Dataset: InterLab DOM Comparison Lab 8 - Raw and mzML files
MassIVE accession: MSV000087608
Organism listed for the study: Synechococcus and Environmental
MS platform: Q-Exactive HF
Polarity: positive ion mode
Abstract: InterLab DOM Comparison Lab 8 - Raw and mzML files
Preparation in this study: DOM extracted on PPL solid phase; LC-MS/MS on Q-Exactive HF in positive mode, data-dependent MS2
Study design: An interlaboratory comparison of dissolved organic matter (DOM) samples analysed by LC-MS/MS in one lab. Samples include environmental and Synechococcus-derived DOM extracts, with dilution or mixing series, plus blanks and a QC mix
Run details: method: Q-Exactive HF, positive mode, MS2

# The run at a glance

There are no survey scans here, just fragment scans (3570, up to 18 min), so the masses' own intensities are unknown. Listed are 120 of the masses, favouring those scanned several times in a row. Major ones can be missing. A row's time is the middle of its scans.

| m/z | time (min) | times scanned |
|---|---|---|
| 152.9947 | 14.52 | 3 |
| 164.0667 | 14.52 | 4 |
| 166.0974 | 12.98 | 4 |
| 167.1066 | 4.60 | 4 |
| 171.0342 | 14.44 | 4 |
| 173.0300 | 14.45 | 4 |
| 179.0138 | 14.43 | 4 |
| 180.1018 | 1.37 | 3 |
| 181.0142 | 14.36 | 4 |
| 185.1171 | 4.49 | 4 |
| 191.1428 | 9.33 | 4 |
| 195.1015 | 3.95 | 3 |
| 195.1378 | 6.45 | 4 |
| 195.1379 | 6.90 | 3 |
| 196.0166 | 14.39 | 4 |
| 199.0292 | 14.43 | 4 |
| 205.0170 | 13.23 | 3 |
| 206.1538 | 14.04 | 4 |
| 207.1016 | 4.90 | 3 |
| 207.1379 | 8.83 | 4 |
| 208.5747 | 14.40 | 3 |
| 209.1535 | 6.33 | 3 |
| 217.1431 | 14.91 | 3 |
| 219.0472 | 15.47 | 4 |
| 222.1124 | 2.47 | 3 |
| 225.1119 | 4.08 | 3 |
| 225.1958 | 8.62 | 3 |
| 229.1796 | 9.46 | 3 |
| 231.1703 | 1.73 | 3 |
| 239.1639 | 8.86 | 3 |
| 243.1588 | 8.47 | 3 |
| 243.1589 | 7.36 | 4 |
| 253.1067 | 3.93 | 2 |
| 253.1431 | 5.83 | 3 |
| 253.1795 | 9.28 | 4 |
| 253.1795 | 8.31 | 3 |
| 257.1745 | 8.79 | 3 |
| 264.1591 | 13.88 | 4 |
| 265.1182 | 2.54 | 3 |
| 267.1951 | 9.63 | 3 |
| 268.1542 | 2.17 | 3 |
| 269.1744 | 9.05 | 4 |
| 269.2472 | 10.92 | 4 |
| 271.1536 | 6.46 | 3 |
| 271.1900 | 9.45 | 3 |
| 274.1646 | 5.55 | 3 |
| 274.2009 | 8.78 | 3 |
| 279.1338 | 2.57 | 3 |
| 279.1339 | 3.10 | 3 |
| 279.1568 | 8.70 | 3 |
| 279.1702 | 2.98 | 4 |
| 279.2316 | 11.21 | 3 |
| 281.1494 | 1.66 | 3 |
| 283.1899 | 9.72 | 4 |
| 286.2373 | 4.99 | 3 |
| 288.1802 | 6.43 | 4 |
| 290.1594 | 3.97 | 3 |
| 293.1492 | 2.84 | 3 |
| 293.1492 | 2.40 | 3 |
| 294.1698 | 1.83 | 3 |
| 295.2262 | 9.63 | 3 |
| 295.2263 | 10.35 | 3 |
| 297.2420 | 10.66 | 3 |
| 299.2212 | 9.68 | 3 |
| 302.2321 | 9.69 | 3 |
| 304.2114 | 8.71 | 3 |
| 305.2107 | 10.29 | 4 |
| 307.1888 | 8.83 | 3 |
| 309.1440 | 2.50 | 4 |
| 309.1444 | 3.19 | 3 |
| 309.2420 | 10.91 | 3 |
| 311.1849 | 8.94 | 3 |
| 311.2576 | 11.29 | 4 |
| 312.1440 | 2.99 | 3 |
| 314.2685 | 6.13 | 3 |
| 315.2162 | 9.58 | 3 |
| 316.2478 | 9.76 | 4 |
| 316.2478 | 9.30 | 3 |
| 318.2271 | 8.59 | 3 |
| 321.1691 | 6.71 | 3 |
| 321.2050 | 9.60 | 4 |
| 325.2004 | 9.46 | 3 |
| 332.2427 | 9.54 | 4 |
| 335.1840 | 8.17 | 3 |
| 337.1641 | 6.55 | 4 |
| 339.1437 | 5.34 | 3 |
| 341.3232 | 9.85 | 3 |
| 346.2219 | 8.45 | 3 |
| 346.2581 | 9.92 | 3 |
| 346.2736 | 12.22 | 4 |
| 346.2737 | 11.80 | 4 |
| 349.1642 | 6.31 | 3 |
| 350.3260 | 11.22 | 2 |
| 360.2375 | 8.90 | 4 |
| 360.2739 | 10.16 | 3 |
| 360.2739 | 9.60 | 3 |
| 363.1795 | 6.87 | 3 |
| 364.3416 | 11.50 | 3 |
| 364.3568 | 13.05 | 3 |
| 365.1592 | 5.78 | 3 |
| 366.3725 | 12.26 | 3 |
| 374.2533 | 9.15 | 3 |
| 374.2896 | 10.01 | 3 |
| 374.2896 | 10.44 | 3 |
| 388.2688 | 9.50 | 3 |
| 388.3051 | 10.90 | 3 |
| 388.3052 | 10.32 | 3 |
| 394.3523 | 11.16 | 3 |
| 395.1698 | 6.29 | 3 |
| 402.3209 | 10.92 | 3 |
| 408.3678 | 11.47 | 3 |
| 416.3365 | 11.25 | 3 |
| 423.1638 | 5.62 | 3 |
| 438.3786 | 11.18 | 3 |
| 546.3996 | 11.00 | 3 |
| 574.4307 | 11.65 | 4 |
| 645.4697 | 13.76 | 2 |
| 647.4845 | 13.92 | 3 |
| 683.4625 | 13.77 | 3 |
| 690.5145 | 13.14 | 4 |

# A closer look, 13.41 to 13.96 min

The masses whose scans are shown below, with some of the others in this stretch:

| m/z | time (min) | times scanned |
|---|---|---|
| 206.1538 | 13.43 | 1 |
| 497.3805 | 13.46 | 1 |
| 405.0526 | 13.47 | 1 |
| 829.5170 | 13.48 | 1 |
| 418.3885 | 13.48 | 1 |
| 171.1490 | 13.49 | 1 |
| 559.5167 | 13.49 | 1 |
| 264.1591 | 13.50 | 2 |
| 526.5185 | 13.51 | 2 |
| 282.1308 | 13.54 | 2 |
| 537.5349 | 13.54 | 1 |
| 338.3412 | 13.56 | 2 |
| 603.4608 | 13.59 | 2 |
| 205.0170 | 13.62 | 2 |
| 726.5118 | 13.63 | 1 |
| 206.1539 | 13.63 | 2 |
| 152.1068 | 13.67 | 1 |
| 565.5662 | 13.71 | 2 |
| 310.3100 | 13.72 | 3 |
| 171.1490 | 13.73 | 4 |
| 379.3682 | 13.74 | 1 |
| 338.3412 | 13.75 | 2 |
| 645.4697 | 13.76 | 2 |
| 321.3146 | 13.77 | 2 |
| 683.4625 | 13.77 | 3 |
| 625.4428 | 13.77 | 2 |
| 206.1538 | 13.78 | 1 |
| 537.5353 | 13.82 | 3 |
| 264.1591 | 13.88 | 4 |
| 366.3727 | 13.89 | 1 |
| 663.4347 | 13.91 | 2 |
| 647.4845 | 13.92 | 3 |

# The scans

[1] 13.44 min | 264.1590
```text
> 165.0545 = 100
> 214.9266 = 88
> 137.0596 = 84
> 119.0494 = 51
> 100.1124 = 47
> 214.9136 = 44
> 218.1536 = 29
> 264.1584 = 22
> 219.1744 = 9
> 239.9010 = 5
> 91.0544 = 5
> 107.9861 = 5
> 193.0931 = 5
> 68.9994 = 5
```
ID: Peaks explained: 165.0545 C9H9O3+, 137.0596 C8H9O2+, 119.0494 C8H7O+. Ion C15H22NO3+, likely [M+H]+ of C15H21NO3; structure open. Confidence 0.94. Likely class: Carboxylic acids and derivatives.
Possible structures for C15H21NO3 [M+H]+ (probability): 0.21 2-(cyclohexylamino)-2-(4-hydroxyphenyl)propanoic acid, CC(NC1CCCCC1)(C(=O)O)c1ccc(O)cc1; 0.79 none of these

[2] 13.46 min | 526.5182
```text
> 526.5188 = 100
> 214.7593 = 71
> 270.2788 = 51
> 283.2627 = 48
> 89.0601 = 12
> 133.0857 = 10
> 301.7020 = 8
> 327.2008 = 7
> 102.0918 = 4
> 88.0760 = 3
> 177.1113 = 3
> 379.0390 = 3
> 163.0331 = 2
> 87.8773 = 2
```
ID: Small ions: 133.0857 C6H13O3+, 102.0918 C5H12NO+, 89.0601 C4H9O2+.

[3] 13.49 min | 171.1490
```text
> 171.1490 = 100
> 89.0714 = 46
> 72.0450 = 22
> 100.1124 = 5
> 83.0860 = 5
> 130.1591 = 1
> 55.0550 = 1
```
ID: Peaks explained: 89.0714 C3H9N2O+, 72.0450 C3H6NO+. Ion C9H19N2O+, likely [M+H]+ of C9H18N2O; structure open. Confidence 0.90.
Possible structures for C9H18N2O [M+H]+ (probability): 0.28 3-Cyclohexyl-1,1-dimethylurea, CN(C)C(=O)NC1CCCCC1; 0.72 none of these

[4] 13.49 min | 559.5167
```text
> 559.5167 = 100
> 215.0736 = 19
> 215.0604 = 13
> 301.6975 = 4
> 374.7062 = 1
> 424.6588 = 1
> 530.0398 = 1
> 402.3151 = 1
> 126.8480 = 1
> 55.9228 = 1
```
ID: The ion is C34H68N2NaO2+. Another ion of the same compound would help confirm this.

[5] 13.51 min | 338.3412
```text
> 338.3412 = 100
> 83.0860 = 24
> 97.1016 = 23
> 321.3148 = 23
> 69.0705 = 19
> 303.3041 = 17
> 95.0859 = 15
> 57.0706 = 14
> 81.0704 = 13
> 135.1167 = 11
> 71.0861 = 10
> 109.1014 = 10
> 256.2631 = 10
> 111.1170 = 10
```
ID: Neutral losses: NH3 to 321.3148, H2O + NH3 to 303.3041. Peaks explained: 321.3148 C22H41O+, 303.3041 C22H39+, 97.1016 C7H13+, 95.0859 C7H11+, 83.0860 C6H11+, 69.0705 C5H9+. Tentatively the lipid FA 22:1 amide (C22H43NO, [M+H]+). Confidence 0.58.

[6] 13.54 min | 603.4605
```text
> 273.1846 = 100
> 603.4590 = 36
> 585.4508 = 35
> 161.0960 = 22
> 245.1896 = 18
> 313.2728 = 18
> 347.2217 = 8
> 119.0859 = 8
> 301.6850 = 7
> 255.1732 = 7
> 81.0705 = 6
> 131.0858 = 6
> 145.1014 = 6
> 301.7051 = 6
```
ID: Neutral losses: H2O to 585.4508. Fragments: 585.4508 C37H61O5+, 273.1846 C18H25O2+, 245.1896 C17H25O+, 161.0960 C11H13O+. Tentative composition C37H63O6+. Confidence 0.82.

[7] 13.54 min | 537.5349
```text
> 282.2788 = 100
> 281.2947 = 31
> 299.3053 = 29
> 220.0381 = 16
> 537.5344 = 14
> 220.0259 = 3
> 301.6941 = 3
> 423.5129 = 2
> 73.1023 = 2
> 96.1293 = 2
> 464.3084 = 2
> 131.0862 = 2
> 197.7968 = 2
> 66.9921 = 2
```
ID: Fragments: 299.3053 C18H39N2O+, 282.2788 C18H36NO+, 281.2947 C18H37N2+. Likely N-[2-(hexadecanoylamino)ethyl]hexadecanamide, CCCCCCCCCCCCCCCC(=O)NCCNC(=O)CCCCCCCCCCCCCCC or a close isomer (C34H68N2O2, [M+H]+). Confidence 0.71.

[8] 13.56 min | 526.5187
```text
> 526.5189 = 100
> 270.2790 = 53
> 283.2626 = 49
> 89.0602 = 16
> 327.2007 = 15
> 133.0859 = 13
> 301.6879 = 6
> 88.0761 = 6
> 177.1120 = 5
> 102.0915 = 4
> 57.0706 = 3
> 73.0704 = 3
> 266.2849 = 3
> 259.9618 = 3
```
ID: Assigned ions: 283.2626 C18H35O2+, 270.2790 C17H36NO+. Tentative composition C33H68NO3+. Confidence 0.77.

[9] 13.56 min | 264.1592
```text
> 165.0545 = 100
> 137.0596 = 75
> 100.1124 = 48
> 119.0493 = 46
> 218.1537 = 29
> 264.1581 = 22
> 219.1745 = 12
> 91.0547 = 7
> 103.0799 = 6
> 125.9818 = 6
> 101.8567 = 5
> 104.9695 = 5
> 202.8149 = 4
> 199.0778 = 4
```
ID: Peaks explained: 218.1537 C14H20NO+, 165.0545 C9H9O3+, 137.0596 C8H9O2+, 119.0493 C8H7O+, 100.1124 C6H14N+, 91.0547 C7H7+. Ion C15H22NO3+, likely [M+H]+ of C15H21NO3; structure open. Confidence 0.99. Likely class: Carboxylic acids and derivatives.
Possible structures for C15H21NO3 [M+H]+ (probability): 0.21 2-(cyclohexylamino)-2-(4-hydroxyphenyl)propanoic acid, CC(NC1CCCCC1)(C(=O)O)c1ccc(O)cc1; 0.79 none of these

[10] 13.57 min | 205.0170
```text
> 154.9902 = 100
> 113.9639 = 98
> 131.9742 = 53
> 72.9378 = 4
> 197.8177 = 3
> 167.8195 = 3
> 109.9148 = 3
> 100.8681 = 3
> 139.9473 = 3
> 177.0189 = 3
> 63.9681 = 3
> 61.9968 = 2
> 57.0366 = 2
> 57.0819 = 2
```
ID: Reads as iron adduct ion (FeC7H9N4+). Confidence 0.87.

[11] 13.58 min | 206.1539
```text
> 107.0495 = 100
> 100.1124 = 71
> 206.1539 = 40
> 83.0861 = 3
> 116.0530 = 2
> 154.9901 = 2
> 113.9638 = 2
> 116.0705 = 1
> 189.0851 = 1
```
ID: Assigned ions: 107.0495 C7H7O+, 100.1124 C6H14N+. Ion C13H20NO+, likely [M+H]+ of C13H19NO; structure open. Confidence 0.98. Likely class: Phenols.
Possible structures for C13H19NO [M+H]+ (probability): 0.46 2-[(cyclohexylamino)methyl]phenol, Oc1ccccc1CNC1CCCCC1; 0.54 none of these

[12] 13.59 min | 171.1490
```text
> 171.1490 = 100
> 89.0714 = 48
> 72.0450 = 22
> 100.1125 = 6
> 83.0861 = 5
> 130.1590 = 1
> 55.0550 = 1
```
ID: Fragment formulas: 100.1125 C6H14N+, 89.0714 C3H9N2O+, 83.0861 C6H11+, 72.0450 C3H6NO+. Ion C9H19N2O+, likely [M+H]+ of C9H18N2O; structure open. Confidence 0.89.
Possible structures for C9H18N2O [M+H]+ (probability): 0.28 3-Cyclohexyl-1,1-dimethylurea, CN(C)C(=O)NC1CCCCC1; 0.72 none of these

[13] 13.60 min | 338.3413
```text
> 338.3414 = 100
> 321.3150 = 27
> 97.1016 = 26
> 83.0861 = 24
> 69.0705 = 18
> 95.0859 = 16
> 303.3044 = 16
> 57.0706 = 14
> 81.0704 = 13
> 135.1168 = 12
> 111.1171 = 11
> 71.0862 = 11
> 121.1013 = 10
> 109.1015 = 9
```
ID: Fragments: 321.3150 C22H41O+, 97.1016 C7H13+, 83.0861 C6H11+, 69.0705 C5H9+. FA 22:1 amide, C22H43NO, [M+H]+ (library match). The chain is known only by its carbons and double bonds.

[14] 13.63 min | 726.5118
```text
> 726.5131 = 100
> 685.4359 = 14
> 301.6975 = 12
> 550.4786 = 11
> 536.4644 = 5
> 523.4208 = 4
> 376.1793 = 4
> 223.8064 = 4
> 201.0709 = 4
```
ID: Tentative composition C38H73NNaO10+. A better scan would help confirm this.

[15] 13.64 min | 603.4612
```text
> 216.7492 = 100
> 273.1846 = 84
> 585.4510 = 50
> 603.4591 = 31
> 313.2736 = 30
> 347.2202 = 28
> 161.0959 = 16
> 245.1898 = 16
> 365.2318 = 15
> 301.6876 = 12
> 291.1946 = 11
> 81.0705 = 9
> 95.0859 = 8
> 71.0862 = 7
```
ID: Neutral losses: H2O to 585.4510. Tentative composition C37H63O6+. Confidence 0.58.

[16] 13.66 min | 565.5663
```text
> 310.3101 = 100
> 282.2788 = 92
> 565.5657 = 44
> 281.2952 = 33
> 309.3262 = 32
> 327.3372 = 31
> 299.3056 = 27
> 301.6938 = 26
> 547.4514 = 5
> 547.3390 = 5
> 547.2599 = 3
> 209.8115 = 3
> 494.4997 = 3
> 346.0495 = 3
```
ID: Fragment formulas: 310.3101 C20H40NO+, 309.3262 C20H41N2+, 282.2788 C18H36NO+, 281.2952 C18H37N2+. Likely N-[2-(hexadecanoylamino)ethyl]octadecanamide, CCCCCCCCCCCCCCCCCC(=O)NCCNC(=O)CCCCCCCCCCCCCCC or a close isomer (C36H72N2O2, [M+H]+). Confidence 0.72.

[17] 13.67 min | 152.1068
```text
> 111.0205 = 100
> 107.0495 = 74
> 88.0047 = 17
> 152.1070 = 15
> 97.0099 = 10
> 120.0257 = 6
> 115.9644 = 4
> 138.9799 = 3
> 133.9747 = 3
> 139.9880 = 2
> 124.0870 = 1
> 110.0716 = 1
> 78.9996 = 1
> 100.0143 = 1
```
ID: Neutral losses: C2H7N to 107.0495. Tentative composition C9H14NO+. Much of the strong signal is not assigned to this ion.

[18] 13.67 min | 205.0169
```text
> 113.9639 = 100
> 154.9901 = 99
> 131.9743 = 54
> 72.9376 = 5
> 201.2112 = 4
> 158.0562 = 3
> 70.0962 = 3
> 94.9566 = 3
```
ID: Reads as iron adduct ion (FeC7H9N4+). Confidence 0.87.

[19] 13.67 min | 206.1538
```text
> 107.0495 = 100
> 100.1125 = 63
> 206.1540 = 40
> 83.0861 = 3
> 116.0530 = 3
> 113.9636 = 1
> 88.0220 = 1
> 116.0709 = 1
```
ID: Fragment formulas: 107.0495 C7H7O+, 100.1125 C6H14N+. Ion C13H20NO+, likely [M+H]+ of C13H19NO; structure open. Confidence 0.98. Likely class: Phenols.
Possible structures for C13H19NO [M+H]+ (probability): 0.46 2-[(cyclohexylamino)methyl]phenol, Oc1ccccc1CNC1CCCCC1; 0.54 none of these

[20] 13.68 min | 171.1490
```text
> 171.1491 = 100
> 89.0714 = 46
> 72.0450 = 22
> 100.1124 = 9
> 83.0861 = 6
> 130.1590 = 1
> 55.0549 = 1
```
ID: Fragment formulas: 100.1124 C6H14N+, 89.0714 C3H9N2O+, 72.0450 C3H6NO+. Ion C9H19N2O+, likely [M+H]+ of C9H18N2O; structure open. Confidence 0.89.
Possible structures for C9H18N2O [M+H]+ (probability): 0.28 3-Cyclohexyl-1,1-dimethylurea, CN(C)C(=O)NC1CCCCC1; 0.72 none of these

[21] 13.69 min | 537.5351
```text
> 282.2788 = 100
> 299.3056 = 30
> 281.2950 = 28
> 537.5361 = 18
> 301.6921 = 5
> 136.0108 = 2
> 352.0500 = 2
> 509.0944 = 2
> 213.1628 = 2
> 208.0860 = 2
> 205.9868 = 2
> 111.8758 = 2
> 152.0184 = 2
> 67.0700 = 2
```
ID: Peaks explained: 299.3056 C18H39N2O+, 282.2788 C18H36NO+. Likely N-[2-(hexadecanoylamino)ethyl]hexadecanamide, CCCCCCCCCCCCCCCC(=O)NCCNC(=O)CCCCCCCCCCCCCCC or a close isomer (C34H68N2O2, [M+H]+). Confidence 0.72. Likely class: Fatty Acyls.

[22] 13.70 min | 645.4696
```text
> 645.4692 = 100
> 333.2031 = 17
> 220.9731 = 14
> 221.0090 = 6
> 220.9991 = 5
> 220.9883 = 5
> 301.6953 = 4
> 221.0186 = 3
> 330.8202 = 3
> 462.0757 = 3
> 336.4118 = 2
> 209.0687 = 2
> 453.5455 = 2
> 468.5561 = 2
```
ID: Tentative composition C37H66NaO7+. A better scan would help confirm this.

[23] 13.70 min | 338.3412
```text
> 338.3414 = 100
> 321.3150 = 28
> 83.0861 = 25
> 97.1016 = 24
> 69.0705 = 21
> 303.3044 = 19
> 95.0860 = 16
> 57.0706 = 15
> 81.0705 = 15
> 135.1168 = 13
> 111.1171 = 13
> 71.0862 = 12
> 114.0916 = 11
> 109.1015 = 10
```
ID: Peaks explained: 321.3150 C22H41O+, 97.1016 C7H13+, 83.0861 C6H11+. The ion is C22H44NO+. Confidence 1.00. Likely class: Fatty Acyls.

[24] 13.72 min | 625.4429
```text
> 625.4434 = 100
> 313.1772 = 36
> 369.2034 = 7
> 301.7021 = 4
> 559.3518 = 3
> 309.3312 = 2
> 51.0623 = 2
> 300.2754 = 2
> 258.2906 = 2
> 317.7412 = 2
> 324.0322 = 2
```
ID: Tentative composition C37H62NaO6+. Another ion of the same compound would help confirm this. Confidence 0.79.

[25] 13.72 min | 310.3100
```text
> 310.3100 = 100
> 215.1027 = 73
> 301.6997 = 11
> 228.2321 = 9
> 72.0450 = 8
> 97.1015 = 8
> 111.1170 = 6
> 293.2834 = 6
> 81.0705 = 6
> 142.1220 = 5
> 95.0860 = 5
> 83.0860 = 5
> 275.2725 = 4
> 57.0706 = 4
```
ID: Fragments: 228.2321 C14H30NO+, 72.0450 C3H6NO+. The ion is C20H40NO+. May be an in-source fragment.

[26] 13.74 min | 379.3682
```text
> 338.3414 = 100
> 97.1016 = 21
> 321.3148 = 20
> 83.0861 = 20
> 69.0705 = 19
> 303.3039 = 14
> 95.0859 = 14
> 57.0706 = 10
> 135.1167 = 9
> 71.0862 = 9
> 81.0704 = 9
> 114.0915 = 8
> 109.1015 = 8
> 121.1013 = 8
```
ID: Tentative composition C24H47N2O+. Another ion of the same compound would help confirm this. Confidence 0.76.

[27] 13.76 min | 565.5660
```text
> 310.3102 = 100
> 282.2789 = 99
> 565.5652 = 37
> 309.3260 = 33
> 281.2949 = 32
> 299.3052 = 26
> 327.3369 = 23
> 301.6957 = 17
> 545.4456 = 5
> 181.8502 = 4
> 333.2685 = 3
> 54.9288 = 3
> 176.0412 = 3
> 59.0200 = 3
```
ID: Likely N-[2-(hexadecanoylamino)ethyl]octadecanamide, CCCCCCCCCCCCCCCCCC(=O)NCCNC(=O)CCCCCCCCCCCCCCC or a close isomer (C36H72N2O2, [M+H]+). Confidence 0.72.

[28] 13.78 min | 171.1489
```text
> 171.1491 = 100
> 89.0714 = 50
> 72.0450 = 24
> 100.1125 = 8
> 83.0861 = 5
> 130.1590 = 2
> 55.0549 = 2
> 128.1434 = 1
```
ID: Peaks explained: 89.0714 C3H9N2O+, 72.0450 C3H6NO+. Ion C9H19N2O+, likely [M+H]+ of C9H18N2O; structure open. Confidence 0.89.
Possible structures for C9H18N2O [M+H]+ (probability): 0.28 3-Cyclohexyl-1,1-dimethylurea, CN(C)C(=O)NC1CCCCC1; 0.72 none of these

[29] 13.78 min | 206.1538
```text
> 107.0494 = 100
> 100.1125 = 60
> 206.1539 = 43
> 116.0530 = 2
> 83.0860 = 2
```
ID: Fragments: 107.0494 C7H7O+, 100.1125 C6H14N+. Ion C13H20NO+, likely [M+H]+ of C13H19NO; structure open. Confidence 0.98. Likely class: Phenols.
Possible structures for C13H19NO [M+H]+ (probability): 0.46 2-[(cyclohexylamino)methyl]phenol, Oc1ccccc1CNC1CCCCC1; 0.54 none of these

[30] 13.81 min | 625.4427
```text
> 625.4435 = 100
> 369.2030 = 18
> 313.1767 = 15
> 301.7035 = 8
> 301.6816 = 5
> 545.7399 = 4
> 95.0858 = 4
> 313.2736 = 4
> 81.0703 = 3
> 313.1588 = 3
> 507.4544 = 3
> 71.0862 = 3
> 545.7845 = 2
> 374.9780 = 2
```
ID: Fragment formulas: 507.4544 C34H60NaO+, 313.2736 C19H37O3+, 95.0858 C7H11+, 81.0703 C6H9+, 71.0862 C5H11+. Tentative composition C37H62NaO6+.

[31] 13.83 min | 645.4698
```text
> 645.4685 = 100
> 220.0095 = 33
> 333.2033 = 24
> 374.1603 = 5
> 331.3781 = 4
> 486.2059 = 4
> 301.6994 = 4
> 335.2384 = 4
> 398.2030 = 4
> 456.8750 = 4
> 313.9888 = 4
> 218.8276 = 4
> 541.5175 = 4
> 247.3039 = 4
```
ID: Tentative composition C37H66NaO7+. A better scan would help confirm this.

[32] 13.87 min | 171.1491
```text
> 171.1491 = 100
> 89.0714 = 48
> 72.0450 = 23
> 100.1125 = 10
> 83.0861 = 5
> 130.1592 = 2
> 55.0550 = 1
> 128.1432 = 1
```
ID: Assigned product ions: 100.1125 C6H14N+, 89.0714 C3H9N2O+, 83.0861 C6H11+, 72.0450 C3H6NO+. Ion C9H19N2O+, likely [M+H]+ of C9H18N2O; structure open. Confidence 0.89.
Possible structures for C9H18N2O [M+H]+ (probability): 0.28 3-Cyclohexyl-1,1-dimethylurea, CN(C)C(=O)NC1CCCCC1; 0.72 none of these

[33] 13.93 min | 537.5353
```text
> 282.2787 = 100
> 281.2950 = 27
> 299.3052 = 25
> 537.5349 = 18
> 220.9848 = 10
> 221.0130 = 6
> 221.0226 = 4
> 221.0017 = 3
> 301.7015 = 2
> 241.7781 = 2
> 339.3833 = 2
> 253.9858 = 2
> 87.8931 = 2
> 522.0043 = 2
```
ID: Peaks explained: 299.3052 C18H39N2O+, 282.2787 C18H36NO+, 281.2950 C18H37N2+. Likely N-[2-(hexadecanoylamino)ethyl]hexadecanamide, CCCCCCCCCCCCCCCC(=O)NCCNC(=O)CCCCCCCCCCCCCCC or a close isomer (C34H68N2O2, [M+H]+). Confidence 0.71. Likely class: Fatty Acyls.

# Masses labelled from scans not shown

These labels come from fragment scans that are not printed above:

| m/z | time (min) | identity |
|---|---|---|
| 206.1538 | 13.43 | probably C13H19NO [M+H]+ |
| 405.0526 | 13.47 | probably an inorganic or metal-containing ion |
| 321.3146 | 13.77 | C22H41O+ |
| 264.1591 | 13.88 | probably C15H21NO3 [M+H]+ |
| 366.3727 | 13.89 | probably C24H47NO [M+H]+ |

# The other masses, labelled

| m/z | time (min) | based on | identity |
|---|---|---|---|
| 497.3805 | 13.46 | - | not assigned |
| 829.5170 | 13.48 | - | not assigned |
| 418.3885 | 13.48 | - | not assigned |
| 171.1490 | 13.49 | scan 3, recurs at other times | probably C9H18N2O [M+H]+ (perhaps background, or a peak's tail) |
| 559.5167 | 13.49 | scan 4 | probably C34H68N2NaO2+ |
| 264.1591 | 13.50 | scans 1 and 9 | probably C15H21NO3 [M+H]+ |
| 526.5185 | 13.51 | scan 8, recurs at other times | tentatively C33H68NO3+ (perhaps background, or a peak's tail) |
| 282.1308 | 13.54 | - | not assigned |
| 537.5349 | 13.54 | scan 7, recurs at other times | likely N-[2-(hexadecanoylamino)ethyl]hexadecanamide or an isomer, C34H68N2O2 [M+H]+, usually a lab contaminant (perhaps background, or a peak's tail) |
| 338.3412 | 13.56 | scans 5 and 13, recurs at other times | putatively FA 22:1 amide, C22H43NO [M+H]+, usually a lab contaminant (perhaps background, or a peak's tail) |
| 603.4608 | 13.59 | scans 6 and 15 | tentatively C37H63O6+ |
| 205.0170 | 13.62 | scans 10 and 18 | probably an iron adduct ion |
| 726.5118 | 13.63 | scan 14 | tentatively C38H73NNaO10+ |
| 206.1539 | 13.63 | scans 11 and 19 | probably C13H19NO [M+H]+ |
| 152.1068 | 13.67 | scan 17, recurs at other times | tentatively C9H14NO+ (the spectrum may be mixed) (perhaps background, or a peak's tail) |
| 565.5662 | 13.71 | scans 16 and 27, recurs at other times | likely N-[2-(hexadecanoylamino)ethyl]octadecanamide or an isomer, C36H72N2O2 [M+H]+, usually a lab contaminant (perhaps background, or a peak's tail) |
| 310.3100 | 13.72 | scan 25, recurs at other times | probably C20H40NO+ (perhaps background, or a peak's tail) |
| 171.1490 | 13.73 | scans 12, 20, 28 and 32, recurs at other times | probably C9H18N2O [M+H]+ (perhaps background, or a peak's tail) |
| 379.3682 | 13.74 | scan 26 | tentatively C24H47N2O+ |
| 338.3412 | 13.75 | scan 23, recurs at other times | C22H44NO+ (perhaps background, or a peak's tail) |
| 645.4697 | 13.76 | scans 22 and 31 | tentatively C37H66NaO7+ |
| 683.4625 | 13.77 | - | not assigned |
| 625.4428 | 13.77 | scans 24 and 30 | tentatively C37H62NaO6+ |
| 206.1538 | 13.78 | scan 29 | probably C13H19NO [M+H]+ |
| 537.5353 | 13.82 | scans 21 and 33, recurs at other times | likely N-[2-(hexadecanoylamino)ethyl]hexadecanamide or an isomer, C34H68N2O2 [M+H]+, usually a lab contaminant (perhaps background, or a peak's tail) |
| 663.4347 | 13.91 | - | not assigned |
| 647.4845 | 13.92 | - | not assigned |